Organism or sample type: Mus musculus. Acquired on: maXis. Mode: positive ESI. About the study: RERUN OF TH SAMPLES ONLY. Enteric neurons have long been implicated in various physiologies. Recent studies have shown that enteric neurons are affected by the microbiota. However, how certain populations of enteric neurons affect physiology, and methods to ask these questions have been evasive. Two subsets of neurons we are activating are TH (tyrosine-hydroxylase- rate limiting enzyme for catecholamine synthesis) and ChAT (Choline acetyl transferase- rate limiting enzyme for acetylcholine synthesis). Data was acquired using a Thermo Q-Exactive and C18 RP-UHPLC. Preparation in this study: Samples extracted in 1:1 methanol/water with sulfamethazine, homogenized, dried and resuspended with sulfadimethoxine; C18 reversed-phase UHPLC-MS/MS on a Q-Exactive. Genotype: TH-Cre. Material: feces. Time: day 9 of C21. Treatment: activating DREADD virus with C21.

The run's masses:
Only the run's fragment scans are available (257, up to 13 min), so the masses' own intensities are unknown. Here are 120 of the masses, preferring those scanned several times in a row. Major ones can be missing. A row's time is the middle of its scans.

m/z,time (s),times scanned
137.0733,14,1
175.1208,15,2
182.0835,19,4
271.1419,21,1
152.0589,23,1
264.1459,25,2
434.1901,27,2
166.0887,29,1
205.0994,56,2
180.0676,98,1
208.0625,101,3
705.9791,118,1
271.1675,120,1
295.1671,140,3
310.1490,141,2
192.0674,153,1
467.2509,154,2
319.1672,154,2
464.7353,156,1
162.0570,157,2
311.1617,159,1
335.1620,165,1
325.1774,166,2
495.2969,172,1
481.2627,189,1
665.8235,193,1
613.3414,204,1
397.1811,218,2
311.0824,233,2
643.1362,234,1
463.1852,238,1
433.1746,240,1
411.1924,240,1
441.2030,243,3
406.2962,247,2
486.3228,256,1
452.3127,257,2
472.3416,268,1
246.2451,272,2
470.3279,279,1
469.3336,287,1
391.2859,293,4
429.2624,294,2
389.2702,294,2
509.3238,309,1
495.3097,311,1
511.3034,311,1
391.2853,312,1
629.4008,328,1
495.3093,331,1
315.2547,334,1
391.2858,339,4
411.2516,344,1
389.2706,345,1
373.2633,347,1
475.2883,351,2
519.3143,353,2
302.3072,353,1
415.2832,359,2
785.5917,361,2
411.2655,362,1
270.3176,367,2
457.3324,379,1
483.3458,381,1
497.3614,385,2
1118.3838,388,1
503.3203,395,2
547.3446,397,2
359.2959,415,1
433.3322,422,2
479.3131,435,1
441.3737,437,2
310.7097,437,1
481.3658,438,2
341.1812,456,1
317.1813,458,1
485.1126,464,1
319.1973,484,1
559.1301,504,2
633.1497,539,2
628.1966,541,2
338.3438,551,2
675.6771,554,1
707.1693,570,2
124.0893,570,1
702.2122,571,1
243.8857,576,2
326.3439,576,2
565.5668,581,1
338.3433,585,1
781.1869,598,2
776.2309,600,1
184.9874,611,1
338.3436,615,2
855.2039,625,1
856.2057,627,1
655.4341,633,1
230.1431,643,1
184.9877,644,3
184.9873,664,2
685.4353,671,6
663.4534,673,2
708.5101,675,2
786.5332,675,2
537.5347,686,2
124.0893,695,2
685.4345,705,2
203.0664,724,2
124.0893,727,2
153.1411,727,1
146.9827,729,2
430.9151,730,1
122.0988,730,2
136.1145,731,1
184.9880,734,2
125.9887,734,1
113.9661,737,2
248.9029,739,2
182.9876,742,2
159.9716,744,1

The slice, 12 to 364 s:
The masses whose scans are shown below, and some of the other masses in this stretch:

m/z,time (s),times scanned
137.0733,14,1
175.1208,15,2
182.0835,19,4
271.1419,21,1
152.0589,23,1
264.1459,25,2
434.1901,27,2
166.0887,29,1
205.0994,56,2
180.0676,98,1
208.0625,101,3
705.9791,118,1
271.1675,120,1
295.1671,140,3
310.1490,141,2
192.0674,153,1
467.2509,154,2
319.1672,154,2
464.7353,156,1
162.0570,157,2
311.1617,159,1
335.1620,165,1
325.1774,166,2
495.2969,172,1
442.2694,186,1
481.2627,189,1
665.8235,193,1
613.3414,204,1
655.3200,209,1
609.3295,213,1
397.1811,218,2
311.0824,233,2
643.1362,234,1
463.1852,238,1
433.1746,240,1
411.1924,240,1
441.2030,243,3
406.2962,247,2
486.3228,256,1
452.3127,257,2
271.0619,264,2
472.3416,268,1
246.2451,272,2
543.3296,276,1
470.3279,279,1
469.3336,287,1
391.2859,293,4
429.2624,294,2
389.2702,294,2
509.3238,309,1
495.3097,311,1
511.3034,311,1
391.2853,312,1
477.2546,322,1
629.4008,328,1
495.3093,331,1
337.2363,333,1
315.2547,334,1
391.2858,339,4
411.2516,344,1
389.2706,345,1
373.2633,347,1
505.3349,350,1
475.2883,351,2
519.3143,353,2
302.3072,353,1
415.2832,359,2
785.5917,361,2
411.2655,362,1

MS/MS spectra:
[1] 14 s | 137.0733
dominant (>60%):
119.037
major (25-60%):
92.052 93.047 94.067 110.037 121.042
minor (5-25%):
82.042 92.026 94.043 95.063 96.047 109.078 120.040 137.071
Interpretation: Mass differences fit C2H2O to 95.063, HNCO to 94.067, CH3NO to 92.052. Small ions: 109.078 C6H9N2+, 96.047 C5H6NO+, 94.067 C6H8N+.

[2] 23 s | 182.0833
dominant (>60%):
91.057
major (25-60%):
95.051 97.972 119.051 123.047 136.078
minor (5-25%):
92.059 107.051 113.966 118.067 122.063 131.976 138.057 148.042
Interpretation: Likely Tyrosine, NC(Cc1ccc(O)cc1)C(=O)O (C9H11NO3, [M+H]+).
Fragment ions:
- 95.051 = C6H7O+ (*c1ccc(O)cc1)
- 107.051 = C7H7O+ hydroxybenzyl
- 118.067 = C8H8N+
- 119.051 = C8H7O+
- 122.063 = C7H8NO+
- 123.047 = C7H7O2+
- 136.078 = C8H10NO+ tyrosine immonium
- 138.057 = C7H8NO2+
- 148.042 = C8H6NO2+
Possible structures for C9H11NO3 [M+H]+ (probability):
- Tyrosine, NC(Cc1ccc(O)cc1)C(=O)O: 0.86
- not listed: 0.14

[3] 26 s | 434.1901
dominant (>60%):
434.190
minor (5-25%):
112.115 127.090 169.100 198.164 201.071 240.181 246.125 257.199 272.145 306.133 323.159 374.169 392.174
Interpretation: C17H32N5O4S2+; most likely C17H31N5O4S2 as [M+H]+. No structure assigned. A better scan would help confirm this.
Fragment ions:
- 169.100 = C8H13N2O2+
- 240.181 = C14H26NS+
- 257.199 = C12H25N4O2+
- 272.145 = C12H22N3O2S+
- 374.169 = C15H28N5O2S2+
- 392.174 = C16H30N3O4S2+
- 434.190 = precursor

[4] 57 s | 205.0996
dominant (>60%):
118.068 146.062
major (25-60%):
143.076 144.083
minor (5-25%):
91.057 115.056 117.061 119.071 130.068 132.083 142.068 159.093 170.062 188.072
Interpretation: Likely Tryptophan, NC(Cc1c[nH]c2ccccc12)C(=O)O (C11H12N2O2, [M+H]+).
Fragment ions:
- 115.056 = C9H7+
- 118.068 = C8H8N+ (*c1c[nH]c2ccccc12)
- 130.068 = C9H8N+ indolylmethyl (quinolinium)
- 132.083 = C9H10N+ (*Cc1c[nH]c2ccccc12)
- 142.068 = C10H8N+
- 144.083 = C10H10N+
- 146.062 = C9H8NO+
- 159.093 = C10H11N2+ tryptophan immonium
- 170.062 = C11H8NO+
- 188.072 = C11H10NO2+
Possible structures for C11H12N2O2 [M+H]+ (probability):
- Tryptophan, NC(Cc1c[nH]c2ccccc12)C(=O)O: 0.72
- not listed: 0.28

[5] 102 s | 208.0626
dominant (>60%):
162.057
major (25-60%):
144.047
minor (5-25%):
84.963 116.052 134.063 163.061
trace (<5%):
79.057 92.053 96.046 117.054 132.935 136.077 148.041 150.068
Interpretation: C10H10NO4+; most likely C10H9NO4 as [M+H]+. No structure assigned. A better scan would help confirm this.
Fragment ions:
- 116.052 = C8H6N+
- 134.063 = C8H8NO+
- 144.047 = C9H6NO+
- 148.041 = C8H6NO2+
- 162.057 = C9H8NO2+
Possible structures for C10H9NO4 [M+H]+ (probability):
- 2-(7-hydroxy-2-oxo-1,3-dihydroindol-3-yl)acetic acid, O=C(O)CC1C(=O)Nc2c(O)cccc21: 0.11
- 2-(6-hydroxy-2-oxo-1,3-dihydroindol-3-yl)acetic acid, O=C(O)CC1C(=O)Nc2cc(O)ccc21: 0.04
- not listed: 0.85

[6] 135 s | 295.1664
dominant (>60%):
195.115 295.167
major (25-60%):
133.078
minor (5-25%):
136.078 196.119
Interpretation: Ion formula probably C15H23N2O4+.
Fragment ions:
- 133.078 = C8H9N2+
- 136.078 = C8H10NO+
- 195.115 = C10H15N2O2+
- 295.167 = precursor

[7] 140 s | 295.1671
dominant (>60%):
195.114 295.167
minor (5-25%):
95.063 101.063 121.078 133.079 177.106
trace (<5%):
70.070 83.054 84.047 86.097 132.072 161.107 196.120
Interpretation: Composition C15H23N2O4+; not identified further. A better scan would help confirm this.
Fragment ions:
- 121.078 = C7H9N2+
- 133.079 = C8H9N2+
- 195.114 = C10H15N2O2+
- 295.167 = precursor

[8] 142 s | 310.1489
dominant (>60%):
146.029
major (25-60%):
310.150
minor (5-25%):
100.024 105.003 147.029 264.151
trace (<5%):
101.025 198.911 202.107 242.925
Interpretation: Ion formula probably C16H24NO3S+.
Fragment ions:
- 100.024 = C4H6NS+
- 105.003 = C3H5O2S+
- 146.029 = C5H8NO2S+
- 147.029 = C9H7S+
- 310.150 = precursor
Possible structures for C16H23NO3S [M+H]+ (probability):
- CCC(C)(C)c1ccc(OCC2NC(C(=O)O)CS2)cc1: 0.10
- Cc1ccc(C(C)(C)C)c(OCC2NC(C(=O)O)CS2)c1: 0.08
- not listed: 0.82

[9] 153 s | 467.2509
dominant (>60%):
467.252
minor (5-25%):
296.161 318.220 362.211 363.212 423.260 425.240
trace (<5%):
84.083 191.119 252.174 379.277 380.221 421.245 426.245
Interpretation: Ion formula probably C22H35N4O7+.
Fragment ions:
- 84.083 = C5H10N+
- 191.119 = C11H15N2O+
- 252.174 = C13H22N3O2+
- 318.220 = C18H28N3O2+
- 362.211 = C19H28N3O4+
- 379.277 = C20H35N4O3+
- 380.221 = C19H30N3O5+
- 421.245 = C21H33N4O5+
- 425.240 = C20H33N4O6+
- 467.252 = precursor
Possible structures for C22H34N4O7 [M+H]+ (probability):
- CC(=O)NC(CCCCN=c1ccn(CCCCC(NC(C)=O)C(=O)O)c(C)c1O)C(=O)O: 0.23
- not listed: 0.77

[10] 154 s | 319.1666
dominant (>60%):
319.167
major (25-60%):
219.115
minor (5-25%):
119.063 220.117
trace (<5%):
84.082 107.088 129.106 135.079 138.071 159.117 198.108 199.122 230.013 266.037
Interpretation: Ion formula probably C17H23N2O4+. A better scan would help confirm this.
Fragment ions:
- 84.082 = C5H10N+
- 107.088 = C8H11+
- 119.063 = C7H7N2+
- 159.117 = C12H15+
- 219.115 = C12H15N2O2+
- 319.167 = precursor

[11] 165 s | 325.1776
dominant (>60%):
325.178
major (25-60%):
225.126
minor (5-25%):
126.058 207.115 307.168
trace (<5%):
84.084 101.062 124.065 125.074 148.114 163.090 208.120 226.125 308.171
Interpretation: C16H25N2O5+; most likely C16H24N2O5 as [M+H]+. No structure assigned. A better scan would help confirm this.
Fragment ions:
- 101.062 = C5H9O2+
- 148.114 = C10H14N+
- 207.115 = C11H15N2O2+
- 225.126 = C11H17N2O3+
- 226.125 = C15H16NO+
- 307.168 = C16H23N2O4+
- 325.178 = precursor

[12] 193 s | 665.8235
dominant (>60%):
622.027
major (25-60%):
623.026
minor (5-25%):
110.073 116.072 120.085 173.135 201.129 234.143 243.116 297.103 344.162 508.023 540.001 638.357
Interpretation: Small ions: 173.135 C13H17+, 116.072 C5H10NO2+.

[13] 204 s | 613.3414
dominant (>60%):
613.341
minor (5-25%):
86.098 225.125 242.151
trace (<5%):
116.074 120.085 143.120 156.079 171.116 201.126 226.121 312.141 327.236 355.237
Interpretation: Small ions: 143.120 C7H15N2O+, 86.098 C5H12N+. Commonly read as 86.098 (leucine or isoleucine immonium), though other structures fit.

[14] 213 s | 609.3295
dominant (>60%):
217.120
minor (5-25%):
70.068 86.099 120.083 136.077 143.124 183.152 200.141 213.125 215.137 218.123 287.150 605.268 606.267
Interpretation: Small ions: 120.083 C8H10N+, 86.099 C5H12N+. Commonly read as 86.099 (leucine or isoleucine immonium), though other structures fit.

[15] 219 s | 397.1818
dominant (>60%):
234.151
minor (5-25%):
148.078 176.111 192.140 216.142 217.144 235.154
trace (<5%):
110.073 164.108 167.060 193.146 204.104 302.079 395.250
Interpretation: Ion formula probably C19H29N2O5S+.
Fragment ions:
- 148.078 = C9H10NO+
- 192.140 = C12H18NO+
- 204.104 = C12H14NO2+
- 217.144 = C11H21O4+
- 234.151 = C14H20NO2+

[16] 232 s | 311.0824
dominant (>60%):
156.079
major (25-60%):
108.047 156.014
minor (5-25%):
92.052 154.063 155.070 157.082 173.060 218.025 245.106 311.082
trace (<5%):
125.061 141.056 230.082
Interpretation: Likely Sulfadimethoxine, COc1cc(NS(=O)(=O)c2ccc(N)cc2)nc(OC)n1 (C12H14N4O4S, [M+H]+). Likely class: Benzene and substituted derivatives.
Fragment ions:
- 108.047 = C6H6NO+
- 154.063 = C6H8N3O2+ (*Nc1cc(OC)nc(OC)n1)
- 156.014 = C6H6NO2S+ (*S(=O)(=O)c1ccc(N)cc1)
- 156.079 = C6H10N3O2+ (*Nc1cc(OC)nc(OC)n1)
- 218.025 = C6H8N3O4S+ (*S(=O)(=O)Nc1cc(OC)nc(OC)n1)
- 245.106 = C12H13N4O2+
- 311.082 = precursor
Possible structures for C12H14N4O4S [M+H]+ (probability):
- Sulfadimethoxine, COc1cc(NS(=O)(=O)c2ccc(N)cc2)nc(OC)n1: 0.79
- sulphamoprine, COc1cc(OC)nc(NS(=O)(=O)c2ccc(N)cc2)n1: 0.09
- Sulfadoxine, COc1ncnc(NS(=O)(=O)c2ccc(N)cc2)c1OC: 0.05
- not listed: 0.07

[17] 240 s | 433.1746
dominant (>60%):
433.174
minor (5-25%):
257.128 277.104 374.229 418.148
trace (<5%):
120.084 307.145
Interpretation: [M+Na]+ of C23H26N2O5; best candidate, uncertain: COc1cc(C=CC(=O)NCCCCNC(=O)C=Cc2ccc(O)cc2)ccc1O. Likely class: Cinnamic acids and derivatives. This ion alone may not settle the call.
Fragment ions:
- 257.128 = C13H18N2NaO2+
- 433.174 = precursor

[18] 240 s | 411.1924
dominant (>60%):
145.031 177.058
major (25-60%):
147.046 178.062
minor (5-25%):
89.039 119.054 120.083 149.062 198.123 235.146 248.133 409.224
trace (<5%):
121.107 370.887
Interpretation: Comes out with scan 17, and together they fit one molecule, C23H26N2O5, as [M+Na]+ there and [M+H]+ here. [M+H]+ of C23H26N2O5; best candidate, uncertain: COc1cc(C=CC(=O)NCCCCNC(=O)C=Cc2ccc(O)cc2)ccc1O.
Fragment ions:
- 89.039 = C7H5+
- 120.083 = C8H10N+
- 145.031 = C9H5O2+
- 147.046 = C9H7O2+
- 149.062 = C9H9O2+
- 177.058 = C10H9O3+
- 235.146 = C13H19N2O2+
- 248.133 = C14H18NO3+
Possible structures for C23H26N2O5 [M+H]+ (probability):
- COc1cc(C=CC(=O)NCCCCNC(=O)C=Cc2ccc(O)cc2)ccc1O: 0.66
- Coumaroyl feruloylputrescine, COc1cc(C=CC(=O)N(CCCCN)C(=O)C=Cc2ccc(O)cc2)ccc1O: 0.07
- not listed: 0.27

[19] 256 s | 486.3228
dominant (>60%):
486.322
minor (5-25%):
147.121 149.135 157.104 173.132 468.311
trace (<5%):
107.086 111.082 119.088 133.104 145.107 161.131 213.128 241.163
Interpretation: Small ions: 149.135 C11H17+, 133.104 C10H13+, 119.088 C9H11+.

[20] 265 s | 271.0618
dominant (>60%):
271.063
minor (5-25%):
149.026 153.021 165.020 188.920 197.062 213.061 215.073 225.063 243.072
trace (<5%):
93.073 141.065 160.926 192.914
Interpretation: Composition C15H11O5+; not identified further.

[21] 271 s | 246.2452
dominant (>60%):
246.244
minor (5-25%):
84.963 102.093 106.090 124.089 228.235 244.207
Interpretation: Composition C14H32NO2+; not identified further.

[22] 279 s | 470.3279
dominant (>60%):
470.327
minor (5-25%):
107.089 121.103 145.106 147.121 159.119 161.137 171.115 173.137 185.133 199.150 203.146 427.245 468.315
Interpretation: Composition C29H44NO4+; not identified further. A better scan would help confirm this.

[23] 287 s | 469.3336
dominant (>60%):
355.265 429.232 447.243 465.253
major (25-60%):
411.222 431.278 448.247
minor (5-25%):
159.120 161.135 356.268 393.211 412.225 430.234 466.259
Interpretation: Small ions: 161.135 C12H17+, 159.120 C12H15+.

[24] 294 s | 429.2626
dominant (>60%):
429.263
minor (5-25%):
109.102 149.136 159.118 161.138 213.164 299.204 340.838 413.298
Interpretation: Composition C24H38NaO5+; not identified further. A better scan would help confirm this.

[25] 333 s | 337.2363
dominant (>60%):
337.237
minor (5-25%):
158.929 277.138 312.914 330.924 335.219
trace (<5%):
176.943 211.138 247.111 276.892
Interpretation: Composition C18H34NaO4+; not identified further. This ion alone may not settle the call.

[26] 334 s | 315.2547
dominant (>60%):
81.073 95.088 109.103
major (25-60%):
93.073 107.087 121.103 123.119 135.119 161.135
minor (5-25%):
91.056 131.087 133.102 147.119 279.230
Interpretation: C18H35O4+; most likely C18H34O4 as [M+H]+. No structure assigned.
Fragment ions:
- 91.056 = C7H7+
- 107.087 = C8H11+
- 109.103 = C8H13+
- 121.103 = C9H13+
- 123.119 = C9H15+
- 131.087 = C10H11+
- 133.102 = C10H13+
- 135.119 = C10H15+
- 147.119 = C11H15+
- 161.135 = C12H17+
Possible structures for C18H34O4 [M+H]+ (probability):
- 18-hydroxy-(9,10)-epoxy-octadecanoate, O=C(O)CCCCCCCC1OC1CCCCCCCCO: 0.11
- not listed: 0.89

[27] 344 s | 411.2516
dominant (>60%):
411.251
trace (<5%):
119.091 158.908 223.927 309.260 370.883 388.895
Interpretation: Composition C24H36NaO4+; not identified further. This ion alone may not settle the call.

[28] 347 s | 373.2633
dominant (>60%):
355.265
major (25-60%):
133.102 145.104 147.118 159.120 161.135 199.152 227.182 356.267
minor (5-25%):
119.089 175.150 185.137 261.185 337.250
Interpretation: Small ions: 161.135 C12H17+, 147.118 C11H15+, 133.102 C10H13+.

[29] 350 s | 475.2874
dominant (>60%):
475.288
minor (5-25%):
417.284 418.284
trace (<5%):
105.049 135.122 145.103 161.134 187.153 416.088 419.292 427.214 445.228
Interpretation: C22H44NaO9+; most likely C22H44O9 as [M+Na]+. No structure assigned. A better scan would help confirm this.
Fragment ions:
- 145.103 = C11H13+
- 161.134 = C12H17+
- 417.284 = C20H42NaO7+
- 475.288 = precursor
Possible structures for C22H44O9 [M+Na]+ (probability):
- CCCCCCCCOCCOCCOCCOCCOCCOCCOCC(=O)O: 0.33
- not listed: 0.67

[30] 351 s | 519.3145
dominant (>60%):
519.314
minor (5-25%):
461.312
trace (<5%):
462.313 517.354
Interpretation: C24H48NaO10+; most likely C24H48O10 as [M+Na]+. No structure assigned.
Possible structures for C24H48O10 [M+Na]+ (probability):
- CCCCCCCCOCCOCCOCCOCCOCCOCCOCCOCC(=O)O: 0.49
- not listed: 0.51

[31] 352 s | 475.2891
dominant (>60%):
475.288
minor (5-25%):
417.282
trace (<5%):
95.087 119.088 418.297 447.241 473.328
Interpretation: Ion formula probably C22H44NaO9+. A better scan would help confirm this.

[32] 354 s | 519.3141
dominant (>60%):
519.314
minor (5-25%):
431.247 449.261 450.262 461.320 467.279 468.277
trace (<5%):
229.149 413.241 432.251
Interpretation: Ion formula probably C24H48NaO10+. A better scan would help confirm this.
Fragment ions:
- 413.241 = C18H37O10+
- 461.320 = C24H45O8+
- 519.314 = precursor

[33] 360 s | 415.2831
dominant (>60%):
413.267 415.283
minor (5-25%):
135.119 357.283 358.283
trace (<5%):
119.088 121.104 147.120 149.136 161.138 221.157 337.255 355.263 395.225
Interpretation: Composition C24H40NaO4+; not identified further.

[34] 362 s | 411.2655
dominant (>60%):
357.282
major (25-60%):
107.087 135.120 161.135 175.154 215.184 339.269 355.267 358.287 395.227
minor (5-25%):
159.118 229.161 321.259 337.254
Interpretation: Ion formula probably C20H35N4O5+. This spectrum alone may not be enough to confirm it.
Fragment ions:
- 107.087 = C8H11+
- 159.118 = C12H15+
- 161.135 = C12H17+
- 215.184 = C16H23+
- 229.161 = C16H21O+
- 321.259 = C19H33N2O2+
- 337.254 = C19H33N2O3+
- 339.269 = C19H35N2O3+
Possible structures for C20H34N4O5 [M+H]+ (probability):
- CC(C)C(N)C(=O)NC(C(=O)N1CCCC1C(=O)N1CCCC1C(=O)O)C(C)C: 0.28
- not listed: 0.72

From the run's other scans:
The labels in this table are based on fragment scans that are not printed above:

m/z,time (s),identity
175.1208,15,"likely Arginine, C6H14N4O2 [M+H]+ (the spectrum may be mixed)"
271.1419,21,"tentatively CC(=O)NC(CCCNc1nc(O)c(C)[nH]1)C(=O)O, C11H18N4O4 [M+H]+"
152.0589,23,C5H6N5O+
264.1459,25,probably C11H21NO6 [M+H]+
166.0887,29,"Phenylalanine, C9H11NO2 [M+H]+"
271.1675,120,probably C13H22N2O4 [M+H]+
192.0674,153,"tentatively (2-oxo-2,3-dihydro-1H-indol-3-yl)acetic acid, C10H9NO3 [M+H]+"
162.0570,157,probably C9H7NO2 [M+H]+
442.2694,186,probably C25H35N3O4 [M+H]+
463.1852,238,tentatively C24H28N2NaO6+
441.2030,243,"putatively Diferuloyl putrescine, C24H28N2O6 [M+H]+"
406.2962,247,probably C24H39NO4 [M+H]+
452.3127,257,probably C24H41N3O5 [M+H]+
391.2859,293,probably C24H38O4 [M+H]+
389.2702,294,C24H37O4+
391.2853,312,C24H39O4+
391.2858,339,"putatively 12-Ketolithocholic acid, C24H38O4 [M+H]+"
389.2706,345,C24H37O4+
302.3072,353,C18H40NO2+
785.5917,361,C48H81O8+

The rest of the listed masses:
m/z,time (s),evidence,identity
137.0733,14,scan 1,no label
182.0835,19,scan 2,"likely Tyrosine, C9H11NO3 [M+H]+"
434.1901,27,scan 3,probably C17H31N5O4S2 [M+H]+
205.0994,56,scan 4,"likely Tryptophan, C11H12N2O2 [M+H]+"
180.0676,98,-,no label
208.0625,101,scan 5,probably C10H9NO4 [M+H]+
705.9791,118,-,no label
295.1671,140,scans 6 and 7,tentatively C15H23N2O4+
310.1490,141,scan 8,tentatively C16H24NO3S+
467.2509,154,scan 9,tentatively C22H35N4O7+
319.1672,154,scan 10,tentatively C17H23N2O4+
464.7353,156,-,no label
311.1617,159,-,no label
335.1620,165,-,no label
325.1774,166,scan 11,probably C16H24N2O5 [M+H]+
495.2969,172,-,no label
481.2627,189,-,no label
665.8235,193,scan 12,no label
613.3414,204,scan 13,no label
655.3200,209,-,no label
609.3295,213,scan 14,no label
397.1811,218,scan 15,tentatively C19H29N2O5S+
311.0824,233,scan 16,"likely Sulfadimethoxine, C12H14N4O4S [M+H]+, often an added standard"
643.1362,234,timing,"probably [2M+Na]+ of the molecule that gives 311.0824 (likely Sulfadimethoxine), often an added standard"
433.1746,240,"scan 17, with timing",probably [M+Na]+ of the molecule that gives 411.1924 (C23H26N2O5)
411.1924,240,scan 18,"tentatively COc1cc(C=CC(=O)NCCCCNC(=O)C=Cc2ccc(O)cc2)ccc1O, C23H26N2O5 [M+H]+"
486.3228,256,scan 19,no label
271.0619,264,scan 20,probably C15H11O5+
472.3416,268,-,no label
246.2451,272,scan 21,probably C14H32NO2+
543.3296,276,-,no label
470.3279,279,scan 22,probably C29H44NO4+
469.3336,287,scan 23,no label
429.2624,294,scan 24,probably C24H38NaO5+
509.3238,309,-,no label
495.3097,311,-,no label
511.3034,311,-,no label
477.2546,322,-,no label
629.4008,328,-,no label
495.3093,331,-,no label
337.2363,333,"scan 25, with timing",probably [M+Na]+ of the molecule that gives 315.2547 (C18H34O4)
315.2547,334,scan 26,probably C18H34O4 [M+H]+
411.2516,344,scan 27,probably C24H36NaO4+
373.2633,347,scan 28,no label
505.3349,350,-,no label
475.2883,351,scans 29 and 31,probably C22H44O9 [M+Na]+
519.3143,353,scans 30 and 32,probably C24H48O10 [M+Na]+
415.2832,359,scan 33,probably C24H40NaO4+
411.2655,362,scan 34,tentatively C20H35N4O5+

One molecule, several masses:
- At 233 s, 2 masses probably come from one molecule, likely Sulfadimethoxine (C12H14N4O4S), often an added standard: 311.0824 [M+H]+ and 643.1362 [2M+Na]+.
- At 240 s, 2 masses probably come from one molecule, tentatively COc1cc(C=CC(=O)NCCCCNC(=O)C=Cc2ccc(O)cc2)ccc1O (C23H26N2O5): 411.1924 [M+H]+ and 433.1746 [M+Na]+.
- At 334 s, 2 masses probably come from one molecule, C18H34O4: 315.2547 [M+H]+ and 337.2363 [M+Na]+.